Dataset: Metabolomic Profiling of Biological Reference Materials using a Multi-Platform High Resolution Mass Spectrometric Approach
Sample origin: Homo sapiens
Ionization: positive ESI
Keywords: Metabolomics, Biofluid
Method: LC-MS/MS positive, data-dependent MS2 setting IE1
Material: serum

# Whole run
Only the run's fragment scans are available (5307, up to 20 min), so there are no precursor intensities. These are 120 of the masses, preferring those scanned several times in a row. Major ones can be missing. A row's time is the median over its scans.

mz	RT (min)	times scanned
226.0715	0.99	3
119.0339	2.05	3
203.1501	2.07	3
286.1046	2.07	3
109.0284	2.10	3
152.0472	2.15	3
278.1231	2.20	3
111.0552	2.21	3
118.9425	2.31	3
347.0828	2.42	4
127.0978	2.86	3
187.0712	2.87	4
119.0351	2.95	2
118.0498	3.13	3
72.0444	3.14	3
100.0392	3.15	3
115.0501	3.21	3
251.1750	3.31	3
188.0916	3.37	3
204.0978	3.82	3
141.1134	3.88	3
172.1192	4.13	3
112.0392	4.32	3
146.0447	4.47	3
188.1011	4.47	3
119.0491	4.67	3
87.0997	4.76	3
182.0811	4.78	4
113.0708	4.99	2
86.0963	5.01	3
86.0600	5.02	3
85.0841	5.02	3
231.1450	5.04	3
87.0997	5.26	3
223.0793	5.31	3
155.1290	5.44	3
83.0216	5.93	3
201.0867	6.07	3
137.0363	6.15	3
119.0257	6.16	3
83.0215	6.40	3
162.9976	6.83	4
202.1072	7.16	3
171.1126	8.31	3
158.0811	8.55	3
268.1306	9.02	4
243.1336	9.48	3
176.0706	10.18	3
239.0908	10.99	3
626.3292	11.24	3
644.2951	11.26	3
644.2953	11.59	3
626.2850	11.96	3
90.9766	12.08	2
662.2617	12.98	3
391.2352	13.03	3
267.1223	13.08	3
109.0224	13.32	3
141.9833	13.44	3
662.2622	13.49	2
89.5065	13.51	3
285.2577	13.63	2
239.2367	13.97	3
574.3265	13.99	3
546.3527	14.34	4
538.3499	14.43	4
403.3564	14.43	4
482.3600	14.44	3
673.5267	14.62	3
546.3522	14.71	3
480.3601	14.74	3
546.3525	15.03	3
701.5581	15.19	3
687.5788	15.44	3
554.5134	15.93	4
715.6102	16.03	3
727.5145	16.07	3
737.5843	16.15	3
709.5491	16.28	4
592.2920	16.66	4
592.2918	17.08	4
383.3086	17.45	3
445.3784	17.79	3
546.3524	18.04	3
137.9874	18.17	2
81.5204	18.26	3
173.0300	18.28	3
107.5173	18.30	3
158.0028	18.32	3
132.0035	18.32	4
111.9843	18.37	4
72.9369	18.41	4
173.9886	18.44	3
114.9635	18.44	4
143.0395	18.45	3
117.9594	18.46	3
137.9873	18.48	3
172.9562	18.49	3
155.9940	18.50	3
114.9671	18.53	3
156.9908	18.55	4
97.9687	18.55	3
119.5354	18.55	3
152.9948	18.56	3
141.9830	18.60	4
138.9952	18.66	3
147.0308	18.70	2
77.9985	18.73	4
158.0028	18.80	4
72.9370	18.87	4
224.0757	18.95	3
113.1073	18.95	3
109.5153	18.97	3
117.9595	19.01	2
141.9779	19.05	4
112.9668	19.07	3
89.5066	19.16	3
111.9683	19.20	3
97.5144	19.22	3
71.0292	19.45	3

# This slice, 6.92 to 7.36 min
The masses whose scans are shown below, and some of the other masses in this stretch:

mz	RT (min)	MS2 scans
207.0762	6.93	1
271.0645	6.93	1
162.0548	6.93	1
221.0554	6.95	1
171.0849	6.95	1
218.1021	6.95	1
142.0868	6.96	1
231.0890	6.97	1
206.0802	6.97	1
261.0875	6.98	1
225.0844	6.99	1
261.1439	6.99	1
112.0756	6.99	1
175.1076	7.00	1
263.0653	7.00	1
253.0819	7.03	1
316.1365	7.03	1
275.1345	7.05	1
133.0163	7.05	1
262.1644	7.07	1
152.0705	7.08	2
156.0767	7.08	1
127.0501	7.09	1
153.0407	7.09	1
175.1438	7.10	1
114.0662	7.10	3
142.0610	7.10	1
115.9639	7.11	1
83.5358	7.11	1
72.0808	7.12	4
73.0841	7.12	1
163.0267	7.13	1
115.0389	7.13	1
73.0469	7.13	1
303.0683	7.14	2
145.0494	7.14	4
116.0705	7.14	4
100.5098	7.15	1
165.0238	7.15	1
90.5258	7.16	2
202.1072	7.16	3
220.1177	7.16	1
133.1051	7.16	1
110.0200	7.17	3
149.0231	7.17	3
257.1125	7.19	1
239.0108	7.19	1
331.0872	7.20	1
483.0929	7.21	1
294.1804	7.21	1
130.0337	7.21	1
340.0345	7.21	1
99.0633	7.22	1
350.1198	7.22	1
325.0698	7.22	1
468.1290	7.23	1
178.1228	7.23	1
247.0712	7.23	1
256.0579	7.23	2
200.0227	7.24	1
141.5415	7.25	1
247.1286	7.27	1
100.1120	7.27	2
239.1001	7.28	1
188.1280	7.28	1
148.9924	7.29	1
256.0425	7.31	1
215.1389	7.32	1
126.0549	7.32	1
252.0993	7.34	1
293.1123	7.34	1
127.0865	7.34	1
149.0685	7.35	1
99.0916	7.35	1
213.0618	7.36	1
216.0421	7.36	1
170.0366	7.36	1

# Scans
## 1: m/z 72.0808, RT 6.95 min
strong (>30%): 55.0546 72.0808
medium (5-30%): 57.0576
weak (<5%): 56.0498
Likely formula C4H9N ([M+H]+, ion C4H10N+). Confidence 0.92.
Candidates, with the chance of each: Pyrrolidine, C1CCNC1 as [M+H]+, p=0.38 | 1-amino-2-methylpropan-2-ol, CC(C)(O)CN as [M+H-H2O]+, p=0.05 | not listed, p=0.57
Peak formulas, by exact mass: 72.0808 = C4H10N+ precursor | 56.0498 = C3H6N+ loss of CH4 | 55.0546 = C4H7+ loss of NH3

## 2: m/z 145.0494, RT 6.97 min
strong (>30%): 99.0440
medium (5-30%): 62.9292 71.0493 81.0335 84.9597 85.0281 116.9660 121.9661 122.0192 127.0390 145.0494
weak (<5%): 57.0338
Composition C6H9O4+; not identified further. Confidence 1.00.
Peak formulas, by exact mass: 145.0494 = C6H9O4+ precursor | 127.0390 = C6H7O3+ loss of H2O | 99.0440 = C5H7O2+ loss of CH2O2 | 85.0281 = C4H5O2+ loss of C2H4O2 | 81.0335 = C5H5O+ loss of CH2O2 + H2O | 71.0493 = C4H7O+ loss of C2H2O3 | 57.0338 = C3H5O+ loss of C3H4O3

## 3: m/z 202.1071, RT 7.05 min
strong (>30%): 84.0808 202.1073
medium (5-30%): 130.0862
Likely formula C9H15NO4 ([M+H]+, ion C9H16NO4+). Confidence 0.88. Class: Carboxylic acids and derivatives.
Peak formulas, by exact mass: 202.1073 = C9H16NO4+ precursor | 130.0862 = C6H12NO2+ loss of C3H4O2 | 84.0808 = C5H10N+ loss of C4H6O4

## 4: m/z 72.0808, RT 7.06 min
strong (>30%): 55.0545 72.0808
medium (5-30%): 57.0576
Likely formula C4H9N ([M+H]+, ion C4H10N+). Confidence 0.92.
Candidates, with the chance of each: Pyrrolidine, C1CCNC1 as [M+H]+, p=0.38 | 1-amino-2-methylpropan-2-ol, CC(C)(O)CN as [M+H-H2O]+, p=0.05 | not listed, p=0.57
Peak formulas, by exact mass: 72.0808 = C4H10N+ precursor | 55.0545 = C4H7+ loss of NH3

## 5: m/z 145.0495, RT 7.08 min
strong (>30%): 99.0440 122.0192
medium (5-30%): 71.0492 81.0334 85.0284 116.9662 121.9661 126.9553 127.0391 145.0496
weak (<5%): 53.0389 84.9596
Composition C6H9O4+; not identified further. Confidence 1.00.
Peak formulas, by exact mass: 145.0496 = C6H9O4+ precursor | 127.0391 = C6H7O3+ loss of H2O | 99.0440 = C5H7O2+ loss of CH2O2 | 85.0284 = C4H5O2+ loss of C2H4O2 | 81.0334 = C5H5O+ loss of CH2O2 + H2O | 71.0492 = C4H7O+ loss of C2H2O3 | 53.0389 = C4H5+ loss of C2H4O4

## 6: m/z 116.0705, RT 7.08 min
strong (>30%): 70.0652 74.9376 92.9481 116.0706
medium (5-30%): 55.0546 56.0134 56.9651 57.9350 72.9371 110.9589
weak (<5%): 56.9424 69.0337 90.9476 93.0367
Composition C5H10NO2+; not identified further.

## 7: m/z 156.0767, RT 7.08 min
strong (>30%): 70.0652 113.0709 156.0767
Likely formula C6H9N3O2 ([M+H]+, ion C6H10N3O2+). Confidence 0.90.
Peak formulas, by exact mass: 156.0767 = C6H10N3O2+ precursor | 113.0709 = C5H9N2O+ loss of HNCO | 70.0652 = C4H8N+ loss of C2H2N2O2

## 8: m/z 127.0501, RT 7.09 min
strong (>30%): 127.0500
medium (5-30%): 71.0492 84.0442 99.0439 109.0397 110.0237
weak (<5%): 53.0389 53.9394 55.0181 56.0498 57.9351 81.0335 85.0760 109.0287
Likely Thymine, Cc1cnc(O)nc1O (C5H6N2O2, [M+H]+). Confidence 0.87. Class: Diazines.
Candidates for C5H6N2O2 [M+H]+, with the chance of each: Thymine, Cc1cnc(O)nc1O, p=0.87 | not listed, p=0.13
Peak formulas, by exact mass: 127.0500 = C5H7N2O2+ precursor | 110.0237 = C5H4NO2+ loss of NH3 | 109.0397 = C5H5N2O+ loss of H2O | 84.0442 = C4H6NO+ loss of HNCO | 71.0492 = C4H7O+ loss of CN2O | 56.0498 = C3H6N+ loss of C2HNO2 | 55.0181 = C3H3O+ loss of C2H4N2O | 53.0389 = C4H5+ loss of CH2N2O2

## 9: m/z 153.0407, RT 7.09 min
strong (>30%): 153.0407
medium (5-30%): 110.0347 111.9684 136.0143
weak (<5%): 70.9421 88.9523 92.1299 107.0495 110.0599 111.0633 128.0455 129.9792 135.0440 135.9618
Likely formula C5H4N4O2 ([M+H]+, ion C5H5N4O2+).

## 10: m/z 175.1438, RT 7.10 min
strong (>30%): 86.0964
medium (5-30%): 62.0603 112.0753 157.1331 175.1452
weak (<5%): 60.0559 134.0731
Likely formula C8H18N2O2 ([M+H]+, ion C8H19N2O2+). Confidence 0.96.
Candidates for C8H18N2O2 [M+H]+, with the chance of each: 2-aminoethyl (2S)-2-amino-4-methylpentanoate, CC(C)CC(N)C(=O)OCCN, p=0.36 | 2-amino-N-(2-hydroxyethyl)-4-methylpentanamide, CC(C)CC(N)C(=O)NCCO, p=0.05 | 2-aminoethyl (2S,3S)-2-amino-3-methylpentanoate, CCC(C)C(N)C(=O)OCCN, p=0.03 | not listed, p=0.56
Peak formulas, by exact mass: 175.1452 = C8H19N2O2+ precursor | 157.1331 = C8H17N2O+ loss of H2O | 112.0753 = C6H10NO+ | 86.0964 = C5H12N+ loss of C3H7NO2 | 62.0603 = C2H8NO+ loss of C6H11NO

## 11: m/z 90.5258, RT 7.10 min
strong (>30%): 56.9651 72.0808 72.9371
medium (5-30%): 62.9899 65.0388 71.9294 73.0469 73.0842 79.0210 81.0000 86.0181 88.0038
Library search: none. No formula scored well.

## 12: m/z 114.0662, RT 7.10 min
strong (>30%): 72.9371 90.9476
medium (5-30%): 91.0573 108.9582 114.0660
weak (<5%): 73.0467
Best ion formula, uncertain: C4H8N3O+. Possibly formed in the source. Some main peaks are unassigned, so the spectrum may be mixed.

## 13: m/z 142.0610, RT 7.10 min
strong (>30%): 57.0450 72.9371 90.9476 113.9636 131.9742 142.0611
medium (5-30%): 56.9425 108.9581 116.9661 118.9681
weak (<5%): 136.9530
Reads as inorganic or metal-containing ion. Confidence 0.80.

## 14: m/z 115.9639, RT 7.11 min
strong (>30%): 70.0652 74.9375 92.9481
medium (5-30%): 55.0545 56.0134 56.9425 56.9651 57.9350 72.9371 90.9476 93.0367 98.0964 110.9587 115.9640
Likely nickel adduct ion: NiC2H4NO+. Confidence 0.82.

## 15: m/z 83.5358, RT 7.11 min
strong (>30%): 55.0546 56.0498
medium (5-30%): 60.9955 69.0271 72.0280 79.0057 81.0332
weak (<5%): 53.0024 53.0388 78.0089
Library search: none. No formula scored well.

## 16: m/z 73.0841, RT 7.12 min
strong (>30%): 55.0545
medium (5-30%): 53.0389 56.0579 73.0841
Composition C4H10N+; not identified further. The selected precursor is its M+1 isotope peak. Confidence 0.98.

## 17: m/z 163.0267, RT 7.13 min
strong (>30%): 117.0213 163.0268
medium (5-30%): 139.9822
Best ion formula, uncertain: C6H8KN2O+. Another ion of the same compound would help confirm this.

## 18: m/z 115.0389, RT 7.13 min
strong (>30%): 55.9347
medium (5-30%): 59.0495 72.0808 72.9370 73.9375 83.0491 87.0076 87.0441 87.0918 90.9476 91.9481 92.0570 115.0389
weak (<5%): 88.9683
Composition C5H7O3+; not identified further. A better scan would help confirm this. Some main peaks are unassigned, so the spectrum may be mixed.

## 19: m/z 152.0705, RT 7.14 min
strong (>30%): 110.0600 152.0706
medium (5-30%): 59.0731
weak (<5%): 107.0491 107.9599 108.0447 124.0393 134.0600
Composition C8H10NO2+; not identified further. Confidence 1.00.
Peak formulas, by exact mass: 152.0706 = C8H10NO2+ precursor | 134.0600 = C8H8NO+ loss of H2O | 124.0393 = C6H6NO2+ loss of C2H4 | 110.0600 = C6H8NO+ loss of C2H2O | 108.0447 = C6H6NO+ loss of C2H4O | 107.0491 = C7H7O+ loss of CH3NO

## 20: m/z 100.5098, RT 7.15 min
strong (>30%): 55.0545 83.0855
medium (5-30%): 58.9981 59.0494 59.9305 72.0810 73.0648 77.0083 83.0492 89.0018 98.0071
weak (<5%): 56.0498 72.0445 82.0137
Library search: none. No formula scored well.

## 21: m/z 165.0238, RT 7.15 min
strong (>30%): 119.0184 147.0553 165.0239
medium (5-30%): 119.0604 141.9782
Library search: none. No formula scored well. Losses from the precursor: CH2O2 to 119.0184.

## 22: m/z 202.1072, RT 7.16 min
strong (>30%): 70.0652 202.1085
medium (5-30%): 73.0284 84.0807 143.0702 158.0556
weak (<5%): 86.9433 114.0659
Composition C9H16NO4+; not identified further. Confidence 0.97.
Peak formulas, by exact mass: 202.1085 = C9H16NO4+ precursor | 143.0702 = C7H11O3+ loss of C2H5NO | 84.0807 = C5H10N+ loss of C4H6O4 | 73.0284 = C3H5O2+ loss of C6H11NO2 | 70.0652 = C4H8N+ loss of C5H8O4

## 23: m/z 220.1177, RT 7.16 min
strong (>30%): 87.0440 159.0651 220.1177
Composition C9H18NO5+; not identified further. Confidence 0.99.
Peak formulas, by exact mass: 220.1177 = C9H18NO5+ precursor | 159.0651 = C7H11O4+ loss of C2H7NO | 87.0440 = C4H7O2+ loss of C5H11NO3

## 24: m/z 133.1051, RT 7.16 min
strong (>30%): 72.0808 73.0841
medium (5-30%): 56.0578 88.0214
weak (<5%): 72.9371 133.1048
Best ion formula, uncertain: C6H14NO2+. The selected precursor is its M+1 isotope peak.

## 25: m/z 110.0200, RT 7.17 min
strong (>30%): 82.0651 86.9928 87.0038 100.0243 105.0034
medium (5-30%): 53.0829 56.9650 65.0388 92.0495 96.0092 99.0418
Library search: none. No formula scored well. By mass alone: 65.0388 C5H5+.

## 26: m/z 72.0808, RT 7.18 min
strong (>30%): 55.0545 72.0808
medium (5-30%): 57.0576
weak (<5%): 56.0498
Composition C4H10N+; not identified further. Confidence 1.00.
Peak formulas, by exact mass: 72.0808 = C4H10N+ precursor | 56.0498 = C3H6N+ loss of CH4 | 55.0545 = C4H7+ loss of NH3

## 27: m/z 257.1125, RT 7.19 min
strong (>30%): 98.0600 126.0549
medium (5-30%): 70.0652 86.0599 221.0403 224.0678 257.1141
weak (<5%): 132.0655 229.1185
Likely formula C11H16N2O5 ([M+H]+, ion C11H17N2O5+). Confidence 0.97. Class: Carboxylic acids and derivatives.
Candidates for C11H16N2O5 [M+H]+, with the chance of each: O=C(O)C1CN(C(=O)CN2CCCC2=O)CCO1, p=0.19 | O=CN1CCCC1C(=O)N1CC(O)CC1C(=O)O (in silico), p=0.10 | O=C(O)C1CC(O)CN1C(=O)CN1CCCC1=O, p=0.04 | not listed, p=0.67
Peak formulas, by exact mass: 257.1141 = C11H17N2O5+ precursor | 229.1185 = C10H17N2O4+ loss of CO | 132.0655 = C5H10NO3+ loss of C6H7NO2 | 126.0549 = C6H8NO2+ loss of C5H9NO3 | 98.0600 = C5H8NO+ loss of C6H9NO4 | 86.0599 = C4H8NO+ loss of C7H9NO4 | 70.0652 = C4H8N+ loss of C7H9NO5

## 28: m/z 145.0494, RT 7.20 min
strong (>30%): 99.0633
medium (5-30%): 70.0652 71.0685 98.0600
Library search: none. No formula scored well.

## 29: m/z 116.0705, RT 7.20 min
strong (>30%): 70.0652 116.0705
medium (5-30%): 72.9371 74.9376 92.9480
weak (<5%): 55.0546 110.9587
Composition C5H10NO2+; not identified further. Confidence 1.00. Class: Carboxylic acids and derivatives.
Candidates for C5H9NO2 [M+H]+, with the chance of each: Proline, O=C(O)C1CCCN1, p=0.40 | not listed, p=0.60
Peak formulas, by exact mass: 116.0705 = C5H10NO2+ precursor | 70.0652 = C4H8N+ loss of CH2O2 | 55.0546 = C4H7+ loss of CH3NO2

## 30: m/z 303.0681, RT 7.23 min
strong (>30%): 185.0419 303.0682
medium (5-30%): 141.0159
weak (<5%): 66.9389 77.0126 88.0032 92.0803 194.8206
Best ion formula, uncertain: C10H16NaO9+. Confidence 0.72.
Candidates for C10H16O9 [M+Na]+, with the chance of each: O=CC(=O)C(O)COC1OC(CO)C(O)C(O)C1O (in silico), p=0.06 | O=C(O)CCC(=O)OCC1OC(O)C(O)C(O)C1O, p=0.06 | O=C(O)CCC(=O)OC1C(O)C(O)C(O)C(O)C1O, p=0.04 | O=C(O)CCC(=O)OC1OC(CO)C(O)C(O)C1O (in silico), p=0.03 | not listed, p=0.81
Peak formulas, by exact mass: 303.0682 = C10H16NaO9+ precursor | 185.0419 = C6H10NaO5+ loss of C4H6O4 | 141.0159 = C4H6NaO4+ loss of C6H10O5

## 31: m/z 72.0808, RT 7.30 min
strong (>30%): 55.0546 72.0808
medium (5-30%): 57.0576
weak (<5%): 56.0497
Composition C4H10N+; not identified further. Possibly formed in the source. Confidence 1.00.
Peak formulas, by exact mass: 72.0808 = C4H10N+ precursor | 56.0497 = C3H6N+ loss of CH4 | 55.0546 = C4H7+ loss of NH3

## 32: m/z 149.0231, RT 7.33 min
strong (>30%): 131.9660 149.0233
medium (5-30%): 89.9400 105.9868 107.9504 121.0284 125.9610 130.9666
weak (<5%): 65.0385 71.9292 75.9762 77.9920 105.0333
Best ion formula, uncertain: C8H5O3+.

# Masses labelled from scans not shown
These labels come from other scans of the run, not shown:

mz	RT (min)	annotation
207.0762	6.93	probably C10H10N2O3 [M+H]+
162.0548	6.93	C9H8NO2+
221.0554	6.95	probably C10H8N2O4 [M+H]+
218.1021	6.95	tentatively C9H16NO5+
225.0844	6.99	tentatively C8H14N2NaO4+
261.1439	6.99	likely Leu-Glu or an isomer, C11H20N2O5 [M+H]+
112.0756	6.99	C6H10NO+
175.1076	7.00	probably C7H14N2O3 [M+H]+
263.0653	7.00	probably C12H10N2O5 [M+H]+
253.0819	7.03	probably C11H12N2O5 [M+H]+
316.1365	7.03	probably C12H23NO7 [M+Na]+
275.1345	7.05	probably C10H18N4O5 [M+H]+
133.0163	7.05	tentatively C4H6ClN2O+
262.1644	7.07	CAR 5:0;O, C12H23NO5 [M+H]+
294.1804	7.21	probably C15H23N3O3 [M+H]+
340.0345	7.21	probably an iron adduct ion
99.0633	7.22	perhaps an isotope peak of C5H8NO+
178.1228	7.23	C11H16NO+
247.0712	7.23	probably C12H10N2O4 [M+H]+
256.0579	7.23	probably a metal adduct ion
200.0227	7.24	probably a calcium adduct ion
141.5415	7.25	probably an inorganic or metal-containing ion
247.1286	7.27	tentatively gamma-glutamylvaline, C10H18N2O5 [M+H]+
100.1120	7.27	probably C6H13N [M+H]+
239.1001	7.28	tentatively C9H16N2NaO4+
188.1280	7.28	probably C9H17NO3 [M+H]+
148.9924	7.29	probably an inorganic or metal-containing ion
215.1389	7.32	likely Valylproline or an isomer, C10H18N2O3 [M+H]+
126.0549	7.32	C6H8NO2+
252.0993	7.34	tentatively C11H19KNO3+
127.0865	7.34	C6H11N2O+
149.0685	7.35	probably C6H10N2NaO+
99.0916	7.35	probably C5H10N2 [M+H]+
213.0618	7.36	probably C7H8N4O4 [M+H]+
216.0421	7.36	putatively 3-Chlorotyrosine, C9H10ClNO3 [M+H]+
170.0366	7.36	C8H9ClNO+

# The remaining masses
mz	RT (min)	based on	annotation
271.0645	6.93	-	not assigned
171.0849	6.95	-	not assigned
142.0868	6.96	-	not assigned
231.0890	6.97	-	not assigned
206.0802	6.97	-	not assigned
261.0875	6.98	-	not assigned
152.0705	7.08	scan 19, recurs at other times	C8H10NO2+ (perhaps background, or a peak's tail)
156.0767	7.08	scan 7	probably C6H9N3O2 [M+H]+
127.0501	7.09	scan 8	likely Thymine, C5H6N2O2 [M+H]+
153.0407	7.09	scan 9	probably C5H4N4O2 [M+H]+
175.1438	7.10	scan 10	probably C8H18N2O2 [M+H]+
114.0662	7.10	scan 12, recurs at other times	tentatively C4H8N3O+ (the spectrum may be mixed) (perhaps background, or a peak's tail)
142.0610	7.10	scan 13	probably an inorganic or metal-containing ion
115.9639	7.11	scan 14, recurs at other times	probably a nickel adduct ion (perhaps background, or a peak's tail)
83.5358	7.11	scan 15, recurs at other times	not assigned (perhaps background, or a peak's tail)
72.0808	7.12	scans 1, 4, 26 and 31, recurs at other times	probably C4H9N [M+H]+ (perhaps background, or a peak's tail)
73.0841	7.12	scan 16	perhaps an isotope peak of C4H10N+
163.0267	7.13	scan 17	tentatively C6H8KN2O+
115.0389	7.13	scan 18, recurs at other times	probably C5H7O3+ (the spectrum may be mixed) (perhaps background, or a peak's tail)
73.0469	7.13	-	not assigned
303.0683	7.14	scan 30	tentatively C10H16NaO9+
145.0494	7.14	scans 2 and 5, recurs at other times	C6H9O4+ (perhaps background, or a peak's tail)
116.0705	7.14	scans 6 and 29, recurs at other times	probably C5H10NO2+ (perhaps background, or a peak's tail)
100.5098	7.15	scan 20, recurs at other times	not assigned (perhaps background, or a peak's tail)
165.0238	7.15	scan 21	not assigned
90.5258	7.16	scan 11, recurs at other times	not assigned (perhaps background, or a peak's tail)
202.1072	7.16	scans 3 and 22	probably C9H15NO4 [M+H]+
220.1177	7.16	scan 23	C9H18NO5+
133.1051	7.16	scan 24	perhaps an isotope peak of C6H14NO2+
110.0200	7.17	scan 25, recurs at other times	not assigned (perhaps background, or a peak's tail)
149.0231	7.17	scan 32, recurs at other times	tentatively C8H5O3+ (perhaps background, or a peak's tail)
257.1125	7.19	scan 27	probably C11H16N2O5 [M+H]+
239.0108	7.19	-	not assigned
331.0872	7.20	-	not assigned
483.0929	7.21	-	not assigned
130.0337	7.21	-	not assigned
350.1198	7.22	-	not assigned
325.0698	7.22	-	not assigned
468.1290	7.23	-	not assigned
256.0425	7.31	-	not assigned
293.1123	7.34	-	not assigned